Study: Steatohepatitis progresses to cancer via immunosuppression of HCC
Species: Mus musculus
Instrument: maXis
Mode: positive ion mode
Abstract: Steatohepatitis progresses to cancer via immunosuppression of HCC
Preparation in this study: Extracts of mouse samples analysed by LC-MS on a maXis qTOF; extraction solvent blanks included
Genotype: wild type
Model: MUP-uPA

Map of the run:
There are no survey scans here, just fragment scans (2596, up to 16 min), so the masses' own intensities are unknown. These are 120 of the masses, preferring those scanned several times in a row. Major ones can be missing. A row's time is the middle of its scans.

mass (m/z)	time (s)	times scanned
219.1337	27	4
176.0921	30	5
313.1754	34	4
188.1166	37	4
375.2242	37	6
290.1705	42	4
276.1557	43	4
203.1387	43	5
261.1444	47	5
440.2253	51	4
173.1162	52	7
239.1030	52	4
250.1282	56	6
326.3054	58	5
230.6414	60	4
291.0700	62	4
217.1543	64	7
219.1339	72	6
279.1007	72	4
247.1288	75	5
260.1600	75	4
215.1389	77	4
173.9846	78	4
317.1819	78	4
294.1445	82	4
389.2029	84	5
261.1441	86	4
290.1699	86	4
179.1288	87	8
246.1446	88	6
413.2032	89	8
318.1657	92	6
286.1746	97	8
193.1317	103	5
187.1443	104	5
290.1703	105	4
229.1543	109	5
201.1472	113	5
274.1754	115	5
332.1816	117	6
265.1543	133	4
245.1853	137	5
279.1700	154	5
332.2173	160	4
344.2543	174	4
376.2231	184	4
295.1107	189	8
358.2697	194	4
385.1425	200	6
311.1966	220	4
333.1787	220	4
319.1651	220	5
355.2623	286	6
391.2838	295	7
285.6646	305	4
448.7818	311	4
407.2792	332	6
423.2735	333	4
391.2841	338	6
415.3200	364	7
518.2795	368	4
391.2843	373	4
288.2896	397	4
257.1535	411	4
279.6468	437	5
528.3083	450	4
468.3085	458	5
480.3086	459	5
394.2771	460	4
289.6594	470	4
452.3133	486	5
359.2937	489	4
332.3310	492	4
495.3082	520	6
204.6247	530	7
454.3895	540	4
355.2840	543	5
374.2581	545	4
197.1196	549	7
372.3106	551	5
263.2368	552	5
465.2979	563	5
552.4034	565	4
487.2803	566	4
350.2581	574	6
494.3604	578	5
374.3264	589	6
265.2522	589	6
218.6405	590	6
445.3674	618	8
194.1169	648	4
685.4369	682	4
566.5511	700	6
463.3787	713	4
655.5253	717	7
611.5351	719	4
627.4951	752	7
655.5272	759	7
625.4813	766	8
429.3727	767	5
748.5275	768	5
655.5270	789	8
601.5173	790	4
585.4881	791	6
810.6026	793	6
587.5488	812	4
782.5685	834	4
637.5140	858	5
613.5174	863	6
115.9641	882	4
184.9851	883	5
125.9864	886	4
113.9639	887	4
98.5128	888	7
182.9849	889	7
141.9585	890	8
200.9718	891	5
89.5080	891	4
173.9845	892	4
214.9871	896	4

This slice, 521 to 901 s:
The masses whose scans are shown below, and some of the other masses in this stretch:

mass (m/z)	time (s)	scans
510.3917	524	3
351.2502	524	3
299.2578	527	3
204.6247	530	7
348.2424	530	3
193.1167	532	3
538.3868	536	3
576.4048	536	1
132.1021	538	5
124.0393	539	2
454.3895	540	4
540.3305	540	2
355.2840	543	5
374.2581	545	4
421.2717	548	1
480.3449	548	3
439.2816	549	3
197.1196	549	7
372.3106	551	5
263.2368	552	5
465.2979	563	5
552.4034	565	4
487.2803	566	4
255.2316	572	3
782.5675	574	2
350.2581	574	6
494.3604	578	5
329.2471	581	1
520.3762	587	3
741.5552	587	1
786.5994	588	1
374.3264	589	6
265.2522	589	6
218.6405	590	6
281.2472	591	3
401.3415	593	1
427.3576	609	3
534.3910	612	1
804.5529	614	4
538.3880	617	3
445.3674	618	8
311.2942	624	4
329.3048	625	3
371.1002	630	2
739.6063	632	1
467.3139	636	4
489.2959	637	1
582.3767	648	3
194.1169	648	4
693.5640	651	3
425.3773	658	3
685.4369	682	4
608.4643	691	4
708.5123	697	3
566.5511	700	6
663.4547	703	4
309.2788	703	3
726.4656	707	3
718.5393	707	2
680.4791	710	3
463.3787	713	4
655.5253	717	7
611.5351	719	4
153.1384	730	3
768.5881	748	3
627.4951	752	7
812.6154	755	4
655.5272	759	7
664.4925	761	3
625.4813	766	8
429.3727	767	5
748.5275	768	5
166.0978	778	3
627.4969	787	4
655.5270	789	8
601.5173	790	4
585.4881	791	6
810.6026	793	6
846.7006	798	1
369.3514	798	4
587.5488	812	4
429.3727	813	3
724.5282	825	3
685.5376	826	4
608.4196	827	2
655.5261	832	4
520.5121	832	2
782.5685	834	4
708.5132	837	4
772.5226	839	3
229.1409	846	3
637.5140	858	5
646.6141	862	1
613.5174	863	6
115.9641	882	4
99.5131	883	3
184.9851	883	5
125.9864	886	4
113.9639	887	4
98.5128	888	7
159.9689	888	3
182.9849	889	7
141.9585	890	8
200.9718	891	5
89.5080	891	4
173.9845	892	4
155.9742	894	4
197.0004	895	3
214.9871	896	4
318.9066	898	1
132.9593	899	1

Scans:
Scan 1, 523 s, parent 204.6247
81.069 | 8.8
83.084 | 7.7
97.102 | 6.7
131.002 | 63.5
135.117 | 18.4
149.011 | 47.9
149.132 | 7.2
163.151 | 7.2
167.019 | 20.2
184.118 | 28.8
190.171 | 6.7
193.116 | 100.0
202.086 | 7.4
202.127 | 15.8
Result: Unassigned.

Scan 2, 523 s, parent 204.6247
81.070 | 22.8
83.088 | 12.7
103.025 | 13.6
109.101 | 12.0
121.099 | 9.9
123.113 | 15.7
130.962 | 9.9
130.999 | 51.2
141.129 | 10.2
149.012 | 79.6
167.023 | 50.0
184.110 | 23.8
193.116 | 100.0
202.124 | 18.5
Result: Not annotated.

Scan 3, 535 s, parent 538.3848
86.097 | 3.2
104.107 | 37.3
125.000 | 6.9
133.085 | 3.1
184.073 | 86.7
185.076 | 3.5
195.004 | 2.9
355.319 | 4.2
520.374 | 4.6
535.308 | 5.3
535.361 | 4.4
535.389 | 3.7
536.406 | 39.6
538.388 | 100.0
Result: Lipid: LPC 19:0 (C27H56NO7P, [M+H]+). The spectrum gives chain length, not branching or attachment site.

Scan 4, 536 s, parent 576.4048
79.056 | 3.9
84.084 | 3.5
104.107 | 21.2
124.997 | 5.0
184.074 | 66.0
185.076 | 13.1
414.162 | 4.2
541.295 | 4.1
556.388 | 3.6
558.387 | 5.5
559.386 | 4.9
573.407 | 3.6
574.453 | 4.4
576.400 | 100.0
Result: Lipid: LPC 22:2 (C30H58NO7P, [M+H]+).

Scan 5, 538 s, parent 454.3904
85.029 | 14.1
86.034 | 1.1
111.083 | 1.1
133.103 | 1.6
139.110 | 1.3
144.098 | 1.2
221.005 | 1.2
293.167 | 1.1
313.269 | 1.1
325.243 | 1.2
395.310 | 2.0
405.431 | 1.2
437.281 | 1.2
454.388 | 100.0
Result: Composition C27H52NO4+; not identified further. (p = 0.96) Likely class: Fatty Acyls. This scan alone may not settle the call.

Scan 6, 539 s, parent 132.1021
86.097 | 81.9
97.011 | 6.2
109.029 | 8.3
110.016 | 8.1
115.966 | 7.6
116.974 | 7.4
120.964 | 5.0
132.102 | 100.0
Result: Precursor loses CH2O2 to 86.097. [M+H]+ of C6H13NO2; a weak lead is Leucine, CC(C)CC(N)C(=O)O or something close to it. (p = 0.51) Likely class: Carboxylic acids and derivatives.

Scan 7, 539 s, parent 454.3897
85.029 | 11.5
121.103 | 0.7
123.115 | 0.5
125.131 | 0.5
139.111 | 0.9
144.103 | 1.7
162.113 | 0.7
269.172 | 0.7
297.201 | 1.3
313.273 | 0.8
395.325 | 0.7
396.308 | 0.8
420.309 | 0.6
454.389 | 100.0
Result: Tentative composition C27H52NO4+. This scan alone may not settle the call. (p = 0.90)

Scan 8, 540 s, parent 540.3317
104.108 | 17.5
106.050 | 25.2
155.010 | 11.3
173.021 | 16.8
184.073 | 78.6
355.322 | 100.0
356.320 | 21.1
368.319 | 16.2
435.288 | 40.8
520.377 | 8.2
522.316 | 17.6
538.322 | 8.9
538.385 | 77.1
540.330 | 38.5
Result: Tentatively the lipid LPS 19:0 (C25H50NO9P, [M+H]+). (p = 0.64)

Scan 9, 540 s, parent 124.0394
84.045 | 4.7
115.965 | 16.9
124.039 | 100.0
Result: Tentative composition C6H6NO2+. This scan alone may not settle the call.

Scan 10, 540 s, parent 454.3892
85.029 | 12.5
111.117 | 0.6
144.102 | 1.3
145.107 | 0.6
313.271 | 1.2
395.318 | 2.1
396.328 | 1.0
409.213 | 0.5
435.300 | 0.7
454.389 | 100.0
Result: CAR 20:1, C27H51NO4, [M+H]+; acylcarnitine by its class-specific fragments. Double-bond position and branching are not determined.

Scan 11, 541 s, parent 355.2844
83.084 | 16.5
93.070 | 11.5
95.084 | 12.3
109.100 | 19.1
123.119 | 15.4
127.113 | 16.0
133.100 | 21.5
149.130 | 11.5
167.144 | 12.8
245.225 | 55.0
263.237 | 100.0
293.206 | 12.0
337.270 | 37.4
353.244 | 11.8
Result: Likely formula C21H38O4 ([M+H]+, ion C21H39O4+).

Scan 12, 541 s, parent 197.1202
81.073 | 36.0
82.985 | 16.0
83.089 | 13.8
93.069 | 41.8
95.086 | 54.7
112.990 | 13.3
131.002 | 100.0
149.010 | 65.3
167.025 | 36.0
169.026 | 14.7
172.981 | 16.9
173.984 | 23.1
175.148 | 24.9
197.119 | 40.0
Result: No annotation.

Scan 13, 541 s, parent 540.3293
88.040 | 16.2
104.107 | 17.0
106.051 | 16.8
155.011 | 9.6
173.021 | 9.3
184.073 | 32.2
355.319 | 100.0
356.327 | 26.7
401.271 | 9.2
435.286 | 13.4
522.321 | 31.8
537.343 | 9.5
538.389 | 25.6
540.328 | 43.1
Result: Precursor loses H2O to 522.321. Composition C25H51NO9P+; not identified further.

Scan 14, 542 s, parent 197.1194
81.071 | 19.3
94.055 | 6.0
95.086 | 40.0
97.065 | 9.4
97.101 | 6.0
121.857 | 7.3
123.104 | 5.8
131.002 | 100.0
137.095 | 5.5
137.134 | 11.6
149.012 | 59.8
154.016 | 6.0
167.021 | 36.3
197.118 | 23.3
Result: By mass alone: 97.065 C6H9O+.

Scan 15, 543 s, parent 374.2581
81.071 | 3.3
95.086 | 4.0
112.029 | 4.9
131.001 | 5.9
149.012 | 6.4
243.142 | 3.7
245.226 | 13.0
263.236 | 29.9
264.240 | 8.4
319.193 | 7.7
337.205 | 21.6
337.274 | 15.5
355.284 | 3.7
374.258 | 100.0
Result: By mass alone: 95.086 C7H11+, 81.071 C6H9+.

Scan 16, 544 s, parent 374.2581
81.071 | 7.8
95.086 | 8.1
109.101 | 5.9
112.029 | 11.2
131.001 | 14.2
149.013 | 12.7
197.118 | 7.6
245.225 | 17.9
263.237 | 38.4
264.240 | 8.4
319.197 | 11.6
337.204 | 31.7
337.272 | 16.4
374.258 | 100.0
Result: By mass alone: 109.101 C8H13+, 95.086 C7H11+.

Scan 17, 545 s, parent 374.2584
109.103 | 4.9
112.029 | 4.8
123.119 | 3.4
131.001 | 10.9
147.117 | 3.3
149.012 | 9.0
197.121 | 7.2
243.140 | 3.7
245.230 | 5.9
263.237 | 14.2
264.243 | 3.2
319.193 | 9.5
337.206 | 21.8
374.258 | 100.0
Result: By mass alone: 147.117 C11H15+.

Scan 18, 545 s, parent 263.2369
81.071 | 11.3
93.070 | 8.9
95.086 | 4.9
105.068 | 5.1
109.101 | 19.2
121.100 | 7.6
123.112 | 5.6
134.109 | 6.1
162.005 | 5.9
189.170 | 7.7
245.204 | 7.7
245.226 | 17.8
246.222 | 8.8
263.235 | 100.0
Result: Precursor loses H2O to 245.226. By mass alone: 109.101 C8H13+, 95.086 C7H11+, 93.070 C7H9+, 81.071 C6H9+.

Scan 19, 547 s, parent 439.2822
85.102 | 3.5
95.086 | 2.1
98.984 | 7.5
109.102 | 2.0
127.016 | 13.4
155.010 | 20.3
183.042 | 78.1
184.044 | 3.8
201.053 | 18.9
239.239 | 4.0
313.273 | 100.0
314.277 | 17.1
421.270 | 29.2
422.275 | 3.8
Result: [M+H]+ of C21H43O7P; a weak lead is CCCCCCCCCCCCCCCC(=O)OCC(O)COP(=O)(O)OCC or something close to it. (p = 0.60) Likely class: Glycerophospholipids.

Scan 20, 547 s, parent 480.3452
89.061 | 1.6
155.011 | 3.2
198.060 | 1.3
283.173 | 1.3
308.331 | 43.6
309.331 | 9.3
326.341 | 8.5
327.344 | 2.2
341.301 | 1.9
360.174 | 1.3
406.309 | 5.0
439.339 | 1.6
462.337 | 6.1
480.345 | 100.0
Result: Likely formula C24H50NO6P ([M+H]+, ion C24H51NO6P+). (p = 0.95). Likely class: Glycerophospholipids.
Ranked candidates: CCCCCCCCCCCCCCC=CC(C[N+](C)(C)C)OP(=O)(O)OCC(O)CO as [M+H]+: 0.05; CCCCCCCCC=CCCCCCCCCCNCCOP(=O)(O)OCC(O)CO as [M+H]+ (in silico): 0.05; not listed: 0.90

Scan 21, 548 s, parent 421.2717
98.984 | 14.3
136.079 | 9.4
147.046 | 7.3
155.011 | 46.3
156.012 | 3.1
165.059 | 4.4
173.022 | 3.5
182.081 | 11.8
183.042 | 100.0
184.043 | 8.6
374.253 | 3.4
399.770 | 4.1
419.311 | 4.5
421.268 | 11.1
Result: Comes out with scan 19, and together they fit one molecule, C21H43O7P, as [M+H]+ there and [M+H-H2O]+ here. The ion is then C21H42O6P+.

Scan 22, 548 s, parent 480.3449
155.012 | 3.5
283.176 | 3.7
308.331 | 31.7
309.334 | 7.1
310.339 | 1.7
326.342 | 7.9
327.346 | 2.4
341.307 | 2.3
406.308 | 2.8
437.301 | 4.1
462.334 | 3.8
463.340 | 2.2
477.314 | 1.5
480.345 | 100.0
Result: Precursor loses H2O to 462.334. Tentative composition C24H51NO6P+. This scan alone may not settle the call. (p = 0.90)

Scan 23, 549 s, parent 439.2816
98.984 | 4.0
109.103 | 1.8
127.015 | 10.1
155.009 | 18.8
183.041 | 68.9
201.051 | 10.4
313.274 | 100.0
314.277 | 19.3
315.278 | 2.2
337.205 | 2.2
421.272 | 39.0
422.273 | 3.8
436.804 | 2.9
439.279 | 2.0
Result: Precursor loses H2O to 421.272. [M+H]+ of C21H43O7P; a weak lead is CCCCCCCCCCCCCCCC(=O)OCC(O)COP(=O)(O)OCC or something close to it. (p = 0.60) Likely class: Glycerophospholipids.

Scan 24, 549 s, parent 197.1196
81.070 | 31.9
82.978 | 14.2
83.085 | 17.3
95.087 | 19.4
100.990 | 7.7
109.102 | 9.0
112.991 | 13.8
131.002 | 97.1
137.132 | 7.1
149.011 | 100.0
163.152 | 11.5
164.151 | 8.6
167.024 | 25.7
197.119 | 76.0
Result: Not annotated.

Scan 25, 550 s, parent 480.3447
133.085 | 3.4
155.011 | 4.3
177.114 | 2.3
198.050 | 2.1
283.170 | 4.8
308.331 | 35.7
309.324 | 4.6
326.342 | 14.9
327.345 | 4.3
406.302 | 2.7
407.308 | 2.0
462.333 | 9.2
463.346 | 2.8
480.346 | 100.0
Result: Composition C24H51NO6P+; not identified further. (p = 0.94)

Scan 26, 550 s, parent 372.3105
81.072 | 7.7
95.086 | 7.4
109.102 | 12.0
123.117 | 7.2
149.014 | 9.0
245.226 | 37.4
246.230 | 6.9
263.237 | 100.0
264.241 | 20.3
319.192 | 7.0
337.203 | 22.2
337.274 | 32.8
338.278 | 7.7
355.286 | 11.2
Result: Precursor loses H2O + NH3 to 337.274. Tentatively the lipid MG 18:2 (C21H38O4, [M+NH4]+). This scan alone may not settle the call. (p = 0.60)

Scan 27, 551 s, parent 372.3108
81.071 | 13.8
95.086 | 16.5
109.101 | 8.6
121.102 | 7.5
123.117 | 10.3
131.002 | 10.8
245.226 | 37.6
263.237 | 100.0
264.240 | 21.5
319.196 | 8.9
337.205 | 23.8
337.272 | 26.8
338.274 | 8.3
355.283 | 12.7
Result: Likely formula C21H38O4 ([M+NH4]+, ion C21H42NO4+). (p = 0.98)

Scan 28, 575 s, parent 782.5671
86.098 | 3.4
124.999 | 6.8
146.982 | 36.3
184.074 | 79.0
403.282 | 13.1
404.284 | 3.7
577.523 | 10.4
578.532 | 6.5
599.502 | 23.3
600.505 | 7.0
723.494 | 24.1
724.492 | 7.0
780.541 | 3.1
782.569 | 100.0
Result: Composition C42H82NNaO8P+; not identified further. (p = 0.97) Likely class: Glycerophospholipids.

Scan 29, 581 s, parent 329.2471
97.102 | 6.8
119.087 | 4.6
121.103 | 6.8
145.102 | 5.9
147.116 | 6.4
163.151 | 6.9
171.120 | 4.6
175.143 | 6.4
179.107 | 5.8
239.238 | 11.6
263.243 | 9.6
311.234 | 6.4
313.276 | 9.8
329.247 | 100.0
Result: Composition C22H33O2+; not identified further.

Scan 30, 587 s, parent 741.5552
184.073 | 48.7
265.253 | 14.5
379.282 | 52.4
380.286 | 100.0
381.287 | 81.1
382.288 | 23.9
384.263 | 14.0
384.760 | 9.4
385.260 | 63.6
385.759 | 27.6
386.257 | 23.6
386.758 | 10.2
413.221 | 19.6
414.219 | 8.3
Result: Tentative formulas, best first: C41H78N2O7P+, score 0.12.

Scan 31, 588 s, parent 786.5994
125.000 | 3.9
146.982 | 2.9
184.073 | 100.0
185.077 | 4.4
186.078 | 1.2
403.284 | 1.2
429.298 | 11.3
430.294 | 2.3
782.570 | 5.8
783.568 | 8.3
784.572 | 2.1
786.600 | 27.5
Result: Composition C44H85NO8P+; not identified further. (p = 1.00) Likely class: Glycerophospholipids.

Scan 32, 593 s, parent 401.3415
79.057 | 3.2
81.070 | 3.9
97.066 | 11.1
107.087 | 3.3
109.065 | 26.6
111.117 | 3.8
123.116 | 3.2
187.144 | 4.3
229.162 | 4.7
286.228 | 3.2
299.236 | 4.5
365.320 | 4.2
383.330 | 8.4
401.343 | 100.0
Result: Composition C27H45O2+; not identified further. (p = 0.99). Likely class: Steroids and steroid derivatives.
Ranked candidates for C27H44O2 [M+H]+: alfacalcidol, C=C1C(=CC=C2CCCC3(C)C2CCC3C(C)CCCC(C)C)CC(O)CC1O: 0.21; CC(C)CCCC(C)C1(O)CCC2C3CCC4=CC(=O)CCC4(C)C3CCC21C: 0.13; 7-alpha-hydroxy-4-cholesten-3-one, CC(C)CCCC(C)C1CCC2C3C(O)CC4=CC(=O)CCC4(C)C3CCC12C: 0.12; CC(C)CC(O)CC(C)C1CCC2C3CCC4=CC(=O)CCC4(C)C3CCC12C: 0.07; not listed: 0.47

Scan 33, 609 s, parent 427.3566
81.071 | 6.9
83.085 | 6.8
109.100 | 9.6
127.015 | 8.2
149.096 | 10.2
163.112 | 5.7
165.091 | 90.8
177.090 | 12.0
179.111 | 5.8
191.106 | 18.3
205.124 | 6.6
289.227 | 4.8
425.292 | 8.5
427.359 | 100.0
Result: Likely formula C29H46O2 ([M+H]+, ion C29H47O2+). (p = 0.95). Likely class: Prenol lipids.
Ranked candidates for C29H46O2 [M+H]+: CC(C)=CCCC(C)=CCCC(C)CCCC1(C)CCc2c(C)c(O)c(C)c(C)c2O1: 0.32; Cc1c(C)c2c(c(C)c1O)CCC(C)(CCCC(C)CC=CC(C)C=CCC(C)C)O2: 0.12; C=CC(C(C)CCC=C(C)CCCC(C)C)C1(C)CCc2c(C)c(O)c(C)c(C)c2O1: 0.10; not listed: 0.46

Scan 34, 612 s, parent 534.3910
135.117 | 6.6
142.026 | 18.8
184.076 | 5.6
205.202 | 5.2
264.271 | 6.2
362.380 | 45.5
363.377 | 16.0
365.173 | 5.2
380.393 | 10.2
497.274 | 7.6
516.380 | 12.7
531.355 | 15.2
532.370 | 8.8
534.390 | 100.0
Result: Precursor loses H2O to 516.380. By mass alone: 135.117 C10H15+.

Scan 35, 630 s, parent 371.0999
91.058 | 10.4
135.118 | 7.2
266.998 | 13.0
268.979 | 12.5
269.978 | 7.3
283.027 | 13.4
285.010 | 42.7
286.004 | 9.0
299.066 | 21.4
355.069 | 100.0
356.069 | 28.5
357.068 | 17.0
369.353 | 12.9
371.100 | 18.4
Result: Likely siloxane background ion. (p = 0.95)

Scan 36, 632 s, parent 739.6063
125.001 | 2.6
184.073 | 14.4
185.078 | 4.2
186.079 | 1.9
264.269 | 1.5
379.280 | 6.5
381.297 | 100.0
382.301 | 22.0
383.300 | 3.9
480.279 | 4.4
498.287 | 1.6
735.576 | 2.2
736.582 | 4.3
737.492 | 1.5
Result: Composition C42H84NaO8+; not identified further. This scan alone may not settle the call. (p = 0.92)

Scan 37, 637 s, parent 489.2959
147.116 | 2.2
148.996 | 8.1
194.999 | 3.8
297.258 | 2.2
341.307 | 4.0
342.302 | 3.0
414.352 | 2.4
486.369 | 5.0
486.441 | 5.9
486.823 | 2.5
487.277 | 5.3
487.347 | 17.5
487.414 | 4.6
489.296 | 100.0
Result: Tentative composition C23H47NaO7P+. Another ion of the same compound would help confirm this.

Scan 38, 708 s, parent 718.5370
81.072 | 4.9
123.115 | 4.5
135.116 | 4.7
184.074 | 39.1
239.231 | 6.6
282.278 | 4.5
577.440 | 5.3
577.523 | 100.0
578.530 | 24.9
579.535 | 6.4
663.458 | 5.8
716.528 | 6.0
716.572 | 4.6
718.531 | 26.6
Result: Composition C39H77NO8P+; not identified further.

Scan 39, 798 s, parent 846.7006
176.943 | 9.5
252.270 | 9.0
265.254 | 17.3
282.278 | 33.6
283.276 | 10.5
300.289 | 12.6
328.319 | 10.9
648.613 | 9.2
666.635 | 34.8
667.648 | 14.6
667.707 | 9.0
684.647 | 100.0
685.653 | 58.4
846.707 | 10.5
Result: Precursor loses C6H10O5 to 684.647. Composition C48H96NO10+; not identified further. This scan alone may not settle the call.

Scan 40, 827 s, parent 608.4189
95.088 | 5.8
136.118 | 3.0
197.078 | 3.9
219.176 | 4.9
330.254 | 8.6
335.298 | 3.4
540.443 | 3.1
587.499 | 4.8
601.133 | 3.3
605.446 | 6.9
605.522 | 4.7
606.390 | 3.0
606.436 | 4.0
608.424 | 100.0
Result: Unknown.

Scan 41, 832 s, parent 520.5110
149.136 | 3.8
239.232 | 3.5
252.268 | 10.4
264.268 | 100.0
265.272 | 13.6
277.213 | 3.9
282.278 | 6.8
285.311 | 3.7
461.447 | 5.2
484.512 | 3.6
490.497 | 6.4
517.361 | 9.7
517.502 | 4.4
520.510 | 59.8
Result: Composition C34H66NO2+; not identified further. This scan alone may not settle the call.

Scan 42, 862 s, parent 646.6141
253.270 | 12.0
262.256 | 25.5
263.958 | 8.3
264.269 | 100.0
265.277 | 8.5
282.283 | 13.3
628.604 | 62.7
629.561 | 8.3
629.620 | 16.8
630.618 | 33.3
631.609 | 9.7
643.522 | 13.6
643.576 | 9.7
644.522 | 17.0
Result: Precursor loses H2O to 628.604. Likely the lipid Cer 42:3;O2 (C42H79NO3, [M+H]+). (p = 0.85)

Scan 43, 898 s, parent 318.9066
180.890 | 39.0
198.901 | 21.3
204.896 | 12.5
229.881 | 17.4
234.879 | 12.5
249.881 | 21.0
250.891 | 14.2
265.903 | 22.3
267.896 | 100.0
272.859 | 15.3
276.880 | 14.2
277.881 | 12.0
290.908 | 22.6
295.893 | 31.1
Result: Likely inorganic or metal-containing ion. (p = 0.65)

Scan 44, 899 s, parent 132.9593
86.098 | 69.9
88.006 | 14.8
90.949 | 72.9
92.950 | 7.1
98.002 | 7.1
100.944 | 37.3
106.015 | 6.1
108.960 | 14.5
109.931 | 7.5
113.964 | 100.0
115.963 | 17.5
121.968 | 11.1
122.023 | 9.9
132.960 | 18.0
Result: Likely inorganic or metal-containing ion. (p = 0.80)

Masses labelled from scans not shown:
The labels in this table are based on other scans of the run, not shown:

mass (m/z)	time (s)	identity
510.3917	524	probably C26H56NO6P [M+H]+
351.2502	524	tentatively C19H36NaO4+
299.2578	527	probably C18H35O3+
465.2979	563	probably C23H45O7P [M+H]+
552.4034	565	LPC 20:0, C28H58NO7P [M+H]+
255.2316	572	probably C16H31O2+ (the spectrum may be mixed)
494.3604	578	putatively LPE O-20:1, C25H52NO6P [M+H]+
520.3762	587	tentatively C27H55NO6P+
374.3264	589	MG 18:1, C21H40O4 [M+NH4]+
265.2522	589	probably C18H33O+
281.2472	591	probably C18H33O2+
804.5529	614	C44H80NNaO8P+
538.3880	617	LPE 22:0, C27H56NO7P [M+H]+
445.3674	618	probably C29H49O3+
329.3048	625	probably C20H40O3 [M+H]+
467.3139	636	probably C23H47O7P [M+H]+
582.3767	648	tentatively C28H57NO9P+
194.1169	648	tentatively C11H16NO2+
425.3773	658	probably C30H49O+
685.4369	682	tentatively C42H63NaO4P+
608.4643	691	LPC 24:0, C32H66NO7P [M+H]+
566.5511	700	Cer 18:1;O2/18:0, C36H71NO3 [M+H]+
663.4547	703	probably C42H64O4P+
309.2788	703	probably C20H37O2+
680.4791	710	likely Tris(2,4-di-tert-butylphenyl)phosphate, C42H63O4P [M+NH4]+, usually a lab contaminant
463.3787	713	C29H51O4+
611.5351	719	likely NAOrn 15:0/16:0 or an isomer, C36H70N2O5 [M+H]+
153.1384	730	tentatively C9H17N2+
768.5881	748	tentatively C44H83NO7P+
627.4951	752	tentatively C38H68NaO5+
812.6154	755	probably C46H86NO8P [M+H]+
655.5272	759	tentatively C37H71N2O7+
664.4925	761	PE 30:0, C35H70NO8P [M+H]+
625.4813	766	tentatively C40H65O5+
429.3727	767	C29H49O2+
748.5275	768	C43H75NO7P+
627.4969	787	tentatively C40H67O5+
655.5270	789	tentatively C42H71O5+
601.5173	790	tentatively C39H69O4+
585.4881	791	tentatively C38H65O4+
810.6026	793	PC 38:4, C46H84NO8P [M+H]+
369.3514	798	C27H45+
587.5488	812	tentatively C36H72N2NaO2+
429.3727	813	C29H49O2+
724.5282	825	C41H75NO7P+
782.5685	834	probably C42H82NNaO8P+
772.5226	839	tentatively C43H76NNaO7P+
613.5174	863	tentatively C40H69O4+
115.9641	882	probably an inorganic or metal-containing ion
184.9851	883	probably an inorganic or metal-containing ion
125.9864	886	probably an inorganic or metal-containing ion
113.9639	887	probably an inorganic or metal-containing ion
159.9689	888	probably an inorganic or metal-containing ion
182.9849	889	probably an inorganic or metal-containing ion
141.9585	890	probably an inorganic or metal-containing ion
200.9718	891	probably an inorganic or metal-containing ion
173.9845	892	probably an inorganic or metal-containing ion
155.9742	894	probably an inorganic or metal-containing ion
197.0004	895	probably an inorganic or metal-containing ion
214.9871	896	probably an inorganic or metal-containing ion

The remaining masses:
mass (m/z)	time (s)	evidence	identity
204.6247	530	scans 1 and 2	unknown
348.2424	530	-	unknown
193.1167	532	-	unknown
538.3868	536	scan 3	LPC 19:0, C27H56NO7P [M+H]+
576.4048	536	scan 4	LPC 22:2, C30H58NO7P [M+H]+
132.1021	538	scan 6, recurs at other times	tentatively Leucine or an isomer, C6H13NO2 [M+H]+ (perhaps background, or a peak's tail)
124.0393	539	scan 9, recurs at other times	tentatively C6H6NO2+ (perhaps background, or a peak's tail)
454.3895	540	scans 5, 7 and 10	CAR 20:1, C27H51NO4 [M+H]+
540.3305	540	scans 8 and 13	tentatively LPS 19:0, C25H50NO9P [M+H]+
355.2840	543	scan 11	probably C21H38O4 [M+H]+
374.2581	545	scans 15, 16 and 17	unknown
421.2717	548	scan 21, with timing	probably [M+H-H2O]+ of the molecule that gives 439.2816 (tentatively CCCCCCCCCCCCCCCC(=O)OCC(O)COP(=O)(O)OCC or an isomer)
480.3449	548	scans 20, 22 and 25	probably C24H50NO6P [M+H]+
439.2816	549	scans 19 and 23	tentatively CCCCCCCCCCCCCCCC(=O)OCC(O)COP(=O)(O)OCC or an isomer, C21H43O7P [M+H]+
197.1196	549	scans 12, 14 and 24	unknown
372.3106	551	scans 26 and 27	tentatively MG 18:2, C21H38O4 [M+NH4]+
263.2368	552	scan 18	unknown
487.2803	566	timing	probably [M+Na]+ of the molecule that gives 465.2979 (C23H45O7P)
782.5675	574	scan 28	C42H82NNaO8P+
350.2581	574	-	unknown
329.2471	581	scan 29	probably C22H33O2+
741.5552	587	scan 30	unknown
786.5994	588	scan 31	C44H85NO8P+
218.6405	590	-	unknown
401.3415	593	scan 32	C27H45O2+
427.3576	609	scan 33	probably C29H46O2 [M+H]+
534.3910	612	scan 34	unknown
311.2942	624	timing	probably [M+H-H2O]+ of the molecule that gives 329.3048 (C20H40O3)
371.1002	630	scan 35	probably a siloxane background ion
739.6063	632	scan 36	probably C42H84NaO8+
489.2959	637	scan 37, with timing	probably [M+Na]+ of the molecule that gives 467.3139 (C23H47O7P)
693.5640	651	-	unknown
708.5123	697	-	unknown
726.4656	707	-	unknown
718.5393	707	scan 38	probably C39H77NO8P+
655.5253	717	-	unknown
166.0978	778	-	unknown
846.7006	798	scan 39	probably C48H96NO10+
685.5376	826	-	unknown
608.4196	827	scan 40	unknown
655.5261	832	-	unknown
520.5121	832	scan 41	probably C34H66NO2+
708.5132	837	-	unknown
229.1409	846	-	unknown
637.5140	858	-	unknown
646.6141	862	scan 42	likely Cer 42:3;O2, C42H79NO3 [M+H]+
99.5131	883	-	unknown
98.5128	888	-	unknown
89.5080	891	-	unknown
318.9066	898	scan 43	probably an inorganic or metal-containing ion
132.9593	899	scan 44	probably an inorganic or metal-containing ion

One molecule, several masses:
- At 549 s, 2 masses probably come from one molecule, tentatively CCCCCCCCCCCCCCCC(=O)OCC(O)COP(=O)(O)OCC or an isomer (C21H43O7P): 439.2816 [M+H]+ and 421.2717 [M+H-H2O]+.
- At 563 s, 2 masses probably come from one molecule, C23H45O7P: 465.2979 [M+H]+ and 487.2803 [M+Na]+.
- At 625 s, 2 masses probably come from one molecule, C20H40O3: 329.3048 [M+H]+ and 311.2942 [M+H-H2O]+.
- At 636 s, 2 masses probably come from one molecule, C23H47O7P: 467.3139 [M+H]+ and 489.2959 [M+Na]+.